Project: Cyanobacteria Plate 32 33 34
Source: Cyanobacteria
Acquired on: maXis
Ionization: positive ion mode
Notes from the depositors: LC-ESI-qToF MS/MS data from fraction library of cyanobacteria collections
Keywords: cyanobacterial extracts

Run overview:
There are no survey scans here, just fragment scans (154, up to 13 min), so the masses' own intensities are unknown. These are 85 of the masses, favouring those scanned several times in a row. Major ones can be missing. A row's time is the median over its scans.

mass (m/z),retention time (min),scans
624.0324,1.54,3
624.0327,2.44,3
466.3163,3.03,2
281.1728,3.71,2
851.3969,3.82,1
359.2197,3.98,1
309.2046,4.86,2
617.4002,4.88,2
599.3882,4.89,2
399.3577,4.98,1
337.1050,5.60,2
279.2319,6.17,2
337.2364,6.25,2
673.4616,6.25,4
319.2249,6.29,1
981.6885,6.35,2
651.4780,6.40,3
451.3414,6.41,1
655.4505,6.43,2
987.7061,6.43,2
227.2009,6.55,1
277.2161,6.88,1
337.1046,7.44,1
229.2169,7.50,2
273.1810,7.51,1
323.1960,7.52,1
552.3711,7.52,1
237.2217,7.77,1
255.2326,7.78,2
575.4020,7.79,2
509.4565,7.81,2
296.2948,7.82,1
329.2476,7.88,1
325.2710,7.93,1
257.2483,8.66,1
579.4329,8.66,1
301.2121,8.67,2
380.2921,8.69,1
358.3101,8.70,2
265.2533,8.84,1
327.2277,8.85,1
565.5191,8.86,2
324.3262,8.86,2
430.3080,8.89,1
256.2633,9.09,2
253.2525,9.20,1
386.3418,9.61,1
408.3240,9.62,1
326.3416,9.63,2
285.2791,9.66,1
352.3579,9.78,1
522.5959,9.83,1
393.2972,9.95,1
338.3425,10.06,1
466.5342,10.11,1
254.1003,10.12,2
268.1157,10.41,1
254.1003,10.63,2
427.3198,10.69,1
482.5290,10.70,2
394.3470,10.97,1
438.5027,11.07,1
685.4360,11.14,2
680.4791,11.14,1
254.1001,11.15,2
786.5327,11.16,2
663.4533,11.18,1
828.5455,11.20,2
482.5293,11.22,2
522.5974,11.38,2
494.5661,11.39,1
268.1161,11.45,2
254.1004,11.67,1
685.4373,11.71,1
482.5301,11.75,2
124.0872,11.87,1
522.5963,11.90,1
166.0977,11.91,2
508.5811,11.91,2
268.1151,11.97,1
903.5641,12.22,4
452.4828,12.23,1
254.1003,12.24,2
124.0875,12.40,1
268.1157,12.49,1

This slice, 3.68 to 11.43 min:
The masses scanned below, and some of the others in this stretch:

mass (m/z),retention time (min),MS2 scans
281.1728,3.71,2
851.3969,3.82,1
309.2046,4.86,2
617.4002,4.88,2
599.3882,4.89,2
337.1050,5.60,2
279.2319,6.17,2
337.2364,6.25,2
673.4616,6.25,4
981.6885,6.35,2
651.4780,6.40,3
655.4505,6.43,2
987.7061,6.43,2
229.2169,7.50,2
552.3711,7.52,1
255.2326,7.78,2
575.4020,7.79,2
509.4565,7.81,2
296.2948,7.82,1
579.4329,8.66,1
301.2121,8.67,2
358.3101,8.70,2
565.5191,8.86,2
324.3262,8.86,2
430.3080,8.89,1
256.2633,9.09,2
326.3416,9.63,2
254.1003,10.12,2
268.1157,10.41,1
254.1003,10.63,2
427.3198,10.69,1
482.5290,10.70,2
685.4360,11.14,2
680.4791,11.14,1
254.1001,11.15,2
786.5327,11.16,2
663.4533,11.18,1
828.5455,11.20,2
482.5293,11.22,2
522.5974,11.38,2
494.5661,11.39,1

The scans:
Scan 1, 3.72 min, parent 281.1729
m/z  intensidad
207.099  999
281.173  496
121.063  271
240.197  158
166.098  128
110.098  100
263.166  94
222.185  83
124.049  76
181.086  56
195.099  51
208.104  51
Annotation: Unknown.

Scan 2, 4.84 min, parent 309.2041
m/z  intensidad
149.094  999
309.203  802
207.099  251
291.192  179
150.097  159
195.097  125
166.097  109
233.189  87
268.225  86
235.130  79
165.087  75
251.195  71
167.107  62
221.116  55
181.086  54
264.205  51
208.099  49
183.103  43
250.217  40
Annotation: Likely formula C16H30O4 ([M+Na]+, ion C16H30NaO4+). A better scan would help confirm this. Estimated probability 0.83.
Assigned peaks:
m/z 309.203 precursor
m/z 291.192 C16H28NaO3+ (H2O lost)
m/z 235.130 C12H20NaO3+ (C4H10O lost)
m/z 233.189 C16H25O+
m/z 221.116 C11H18NaO3+ (C5H12O lost)
m/z 207.099 C10H16NaO3+ (C6H14O lost)
m/z 167.107 C10H15O2+
m/z 149.094 C8H14NaO+ (C8H16O3 lost)

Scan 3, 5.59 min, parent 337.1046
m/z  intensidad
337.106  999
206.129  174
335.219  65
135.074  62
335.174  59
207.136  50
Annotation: Best ion formula, uncertain: C18H18NaO5+.

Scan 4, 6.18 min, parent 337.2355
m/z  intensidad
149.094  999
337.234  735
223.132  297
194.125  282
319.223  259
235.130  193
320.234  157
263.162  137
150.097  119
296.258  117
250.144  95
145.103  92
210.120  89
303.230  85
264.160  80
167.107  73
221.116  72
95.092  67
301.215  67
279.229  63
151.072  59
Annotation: A weak lead: FA 18:1;O2, C18H34O4, [M+Na]+. Estimated probability 0.52.
Assigned peaks:
m/z 337.234 precursor
m/z 319.223 C18H32NaO3+ (H2O lost)
m/z 279.229 C16H32NaO2+ (C2H2O2 lost)
m/z 263.162 C14H24NaO3+ (C4H10O lost)
m/z 235.130 C12H20NaO3+ (C6H14O lost)
m/z 221.116 C11H18NaO3+ (C7H16O lost)
m/z 167.107 C10H15O2+
m/z 151.072 C7H12NaO2+ (C11H22O2 lost)
m/z 149.094 C8H14NaO+ (C10H20O3 lost)

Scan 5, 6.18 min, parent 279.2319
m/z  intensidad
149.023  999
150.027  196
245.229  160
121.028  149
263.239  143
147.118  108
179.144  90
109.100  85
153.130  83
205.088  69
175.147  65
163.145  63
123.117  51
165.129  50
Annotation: Best ion formula, uncertain: C18H31O2+. A better scan would help confirm this. Much of the strong signal is not assigned to this ion.

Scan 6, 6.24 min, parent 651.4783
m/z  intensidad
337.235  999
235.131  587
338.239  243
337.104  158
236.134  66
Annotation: Best ion formula, uncertain: C33H67N2O10+. This ion alone may not settle the call. Estimated probability 0.65.

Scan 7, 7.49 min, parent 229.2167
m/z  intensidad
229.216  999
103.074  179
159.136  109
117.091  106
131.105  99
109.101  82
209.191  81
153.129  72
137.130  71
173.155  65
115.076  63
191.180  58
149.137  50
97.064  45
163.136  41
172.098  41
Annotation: Ion formula C14H29O2+; adduct and structure open. A better scan would help confirm this.

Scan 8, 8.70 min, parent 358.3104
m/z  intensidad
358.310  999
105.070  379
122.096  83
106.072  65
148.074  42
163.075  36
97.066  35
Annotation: Likely formula C24H39NO ([M+H]+, ion C24H40NO+). Estimated probability 0.81.
Assigned peaks:
m/z 358.310 precursor
m/z 122.096 C8H12N+
m/z 105.070 C8H9+

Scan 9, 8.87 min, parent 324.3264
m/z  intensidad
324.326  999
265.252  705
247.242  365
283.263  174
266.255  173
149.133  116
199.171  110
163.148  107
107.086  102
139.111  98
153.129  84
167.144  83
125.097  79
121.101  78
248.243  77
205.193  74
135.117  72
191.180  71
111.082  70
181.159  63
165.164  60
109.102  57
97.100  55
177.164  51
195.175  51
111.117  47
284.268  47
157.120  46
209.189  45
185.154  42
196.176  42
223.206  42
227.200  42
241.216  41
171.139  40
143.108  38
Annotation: Best ion formula, uncertain: C21H42NO+. A better scan would help confirm this. Estimated probability 0.85.
Assigned peaks:
m/z 324.326 precursor
m/z 265.252 C18H33O+ (C3H9N lost)
m/z 247.242 C18H31+
m/z 223.206 C15H27O+ (C6H15N lost)
m/z 209.189 C14H25O+ (C7H17N lost)
m/z 195.175 C13H23O+ (C8H19N lost)
m/z 181.159 C12H21O+ (C9H21N lost)
m/z 177.164 C13H21+
m/z 167.144 C11H19O+ (C10H23N lost)
m/z 165.164 C12H21+ (C9H21NO lost)
m/z 163.148 C12H19+
m/z 149.133 C11H17+
m/z 139.111 C9H15O+ (C12H27N lost)
m/z 135.117 C10H15+
m/z 125.097 C8H13O+ (C13H29N lost)
m/z 121.101 C9H13+
m/z 111.117 C8H15+
m/z 109.102 C8H13+
m/z 107.086 C8H11+
m/z 97.100 C7H13+

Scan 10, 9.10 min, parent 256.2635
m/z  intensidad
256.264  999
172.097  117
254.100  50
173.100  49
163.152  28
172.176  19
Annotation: Best ion formula, uncertain: C16H34NO+.

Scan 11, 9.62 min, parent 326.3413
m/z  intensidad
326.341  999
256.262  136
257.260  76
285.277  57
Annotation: Best ion formula, uncertain: C21H44NO+. Estimated probability 0.90.
Ranked candidates for C21H43NO [M+H]+:
0.05 N-pentan-3-ylhexadecanamide, CCCCCCCCCCCCCCCC(=O)NC(CC)CC
0.03 amylamine-C16:0, CCCCCCCCCCCCCCCC(=O)NCCCCC
0.03 N-(3-methylbutan-2-yl)hexadecanamide, CCCCCCCCCCCCCCCC(=O)NC(C)C(C)C
0.89 none of these
Assigned peaks:
m/z 326.341 precursor
m/z 256.262 C16H34NO+ (C5H10 lost)

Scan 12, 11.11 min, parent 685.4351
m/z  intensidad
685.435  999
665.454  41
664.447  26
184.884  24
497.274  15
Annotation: Best ion formula, uncertain: C42H63NaO4P+. This ion alone may not settle the call.

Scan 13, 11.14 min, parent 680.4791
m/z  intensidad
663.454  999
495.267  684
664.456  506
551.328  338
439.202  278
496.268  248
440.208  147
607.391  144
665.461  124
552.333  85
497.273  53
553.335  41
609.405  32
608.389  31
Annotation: [M+NH4]+ of C42H63O4P, probably Tris(2,4-di-tert-butylphenyl)phosphate, CC(C)(C)c1ccc(OP(=O)(Oc2ccc(C(C)(C)C)cc2C(C)(C)C)Oc2ccc(C(C)(C)C)cc2C(C)(C)C)c(C(C)(C)C)c1. Estimated probability 0.83.
Ranked candidates for C42H63O4P [M+NH4]+:
0.83 Tris(2,4-di-tert-butylphenyl)phosphate, CC(C)(C)c1ccc(OP(=O)(Oc2ccc(C(C)(C)C)cc2C(C)(C)C)Oc2ccc(C(C)(C)C)cc2C(C)(C)C)c(C(C)(C)C)c1
0.17 none of these
Assigned peaks:
m/z 663.454 C42H64O4P+ (NH3 lost)
m/z 607.391 C38H56O4P+ (C4H11N lost)
m/z 551.328 C34H48O4P+ (C8H19N lost)
m/z 495.267 C30H40O4P+ (C12H27N lost)
m/z 440.208 C26H33O4P+•
m/z 439.202 C26H32O4P+

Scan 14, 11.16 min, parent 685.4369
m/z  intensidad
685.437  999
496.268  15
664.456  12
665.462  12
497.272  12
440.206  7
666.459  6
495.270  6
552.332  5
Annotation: Comes out with scan 13, and the two masses fit one molecule, C42H63O4P, as [M+NH4]+ there and [M+Na]+ here. [M+Na]+ of C42H63O4P, probably Tris(2,4-di-tert-butylphenyl)phosphate, CC(C)(C)c1ccc(OP(=O)(Oc2ccc(C(C)(C)C)cc2C(C)(C)C)Oc2ccc(C(C)(C)C)cc2C(C)(C)C)c(C(C)(C)C)c1.

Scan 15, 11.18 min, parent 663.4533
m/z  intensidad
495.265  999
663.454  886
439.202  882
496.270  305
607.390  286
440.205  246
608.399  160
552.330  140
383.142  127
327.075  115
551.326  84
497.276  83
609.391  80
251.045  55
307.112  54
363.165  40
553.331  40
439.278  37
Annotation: Appears at about the same time as scan 13, and together they fit one molecule, C42H63O4P, as [M+NH4]+ there and [M+H]+ here. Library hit: Tris(2,4-di-tert-butylphenyl)phosphate; C42H63O4P; [M+H]+; CC(C)(C)c1ccc(OP(=O)(Oc2ccc(C(C)(C)C)cc2C(C)(C)C)Oc2ccc(C(C)(C)C)cc2C(C)(C)C)c(C(C)(C)C)c1.
Assigned peaks:
m/z 663.454 precursor
m/z 608.399 C38H57O4P+•
m/z 607.390 C38H56O4P+ (C4H8 lost)
m/z 551.326 C34H48O4P+ (C8H16 lost)
m/z 495.265 C30H40O4P+ (C12H24 lost)
m/z 439.202 C26H32O4P+
m/z 383.142 C22H24O4P+

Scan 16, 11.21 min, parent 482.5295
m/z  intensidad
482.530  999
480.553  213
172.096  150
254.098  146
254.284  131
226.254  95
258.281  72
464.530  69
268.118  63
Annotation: Best ion formula, uncertain: C32H68NO+.

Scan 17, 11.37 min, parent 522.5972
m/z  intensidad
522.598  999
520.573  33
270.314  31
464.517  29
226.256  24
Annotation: Ion formula C36H76N+; adduct and structure open. Estimated probability 0.97. Likely class: Organonitrogen compounds.
Assigned peaks:
m/z 522.598 precursor
m/z 464.517 C32H66N+ (C4H10 lost)
m/z 270.314 C18H40N+

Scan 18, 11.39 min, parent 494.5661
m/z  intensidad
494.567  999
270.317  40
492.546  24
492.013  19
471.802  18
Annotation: Ion formula C34H72N+; adduct and structure open.

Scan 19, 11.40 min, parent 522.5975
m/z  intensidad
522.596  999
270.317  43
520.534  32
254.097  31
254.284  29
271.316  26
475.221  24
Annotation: Best ion formula, uncertain: C36H76N+.

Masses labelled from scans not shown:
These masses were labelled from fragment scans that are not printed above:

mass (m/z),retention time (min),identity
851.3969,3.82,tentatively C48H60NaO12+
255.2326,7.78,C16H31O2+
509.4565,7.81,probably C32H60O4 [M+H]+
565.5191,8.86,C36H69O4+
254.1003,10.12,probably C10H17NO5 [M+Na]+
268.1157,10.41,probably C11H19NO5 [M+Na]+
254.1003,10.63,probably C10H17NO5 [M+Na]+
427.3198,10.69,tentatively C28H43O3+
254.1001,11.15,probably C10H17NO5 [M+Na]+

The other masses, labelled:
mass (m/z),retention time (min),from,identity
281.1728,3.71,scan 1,unlabelled
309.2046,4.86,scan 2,probably C16H30O4 [M+Na]+
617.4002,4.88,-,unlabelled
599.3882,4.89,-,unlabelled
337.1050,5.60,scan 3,tentatively C18H18NaO5+
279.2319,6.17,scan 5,tentatively C18H31O2+ (the spectrum may be mixed)
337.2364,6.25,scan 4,"tentatively FA 18:1;O2, C18H34O4 [M+Na]+"
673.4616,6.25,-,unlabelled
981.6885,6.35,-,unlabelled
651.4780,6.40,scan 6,tentatively C33H67N2O10+
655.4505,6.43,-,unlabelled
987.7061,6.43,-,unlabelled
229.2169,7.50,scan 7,probably C14H29O2+
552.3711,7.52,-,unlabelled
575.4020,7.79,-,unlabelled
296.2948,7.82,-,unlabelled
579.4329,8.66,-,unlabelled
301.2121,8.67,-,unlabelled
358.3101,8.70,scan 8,probably C24H39NO [M+H]+
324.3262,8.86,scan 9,tentatively C21H42NO+
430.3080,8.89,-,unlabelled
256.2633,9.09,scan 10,tentatively C16H34NO+
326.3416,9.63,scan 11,tentatively C21H44NO+
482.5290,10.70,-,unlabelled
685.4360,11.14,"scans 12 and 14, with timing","probably [M+Na]+ of the molecule that gives 663.4533 (putatively Tris(2,4-di-tert-butylphenyl)phosphate), usually a lab contaminant"
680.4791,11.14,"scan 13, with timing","probably [M+NH4]+ of the molecule that gives 663.4533 (putatively Tris(2,4-di-tert-butylphenyl)phosphate), usually a lab contaminant"
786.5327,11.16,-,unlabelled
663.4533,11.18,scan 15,"putatively Tris(2,4-di-tert-butylphenyl)phosphate, C42H63O4P [M+H]+, usually a lab contaminant"
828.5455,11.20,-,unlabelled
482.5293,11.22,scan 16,tentatively C32H68NO+
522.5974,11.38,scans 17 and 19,C36H76N+
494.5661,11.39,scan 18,probably C34H72N+

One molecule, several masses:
- At 11.18 min, 3 masses probably come from one molecule, putatively Tris(2,4-di-tert-butylphenyl)phosphate (C42H63O4P), usually a lab contaminant: 663.4533 [M+H]+, 685.4360 [M+Na]+ and 680.4791 [M+NH4]+.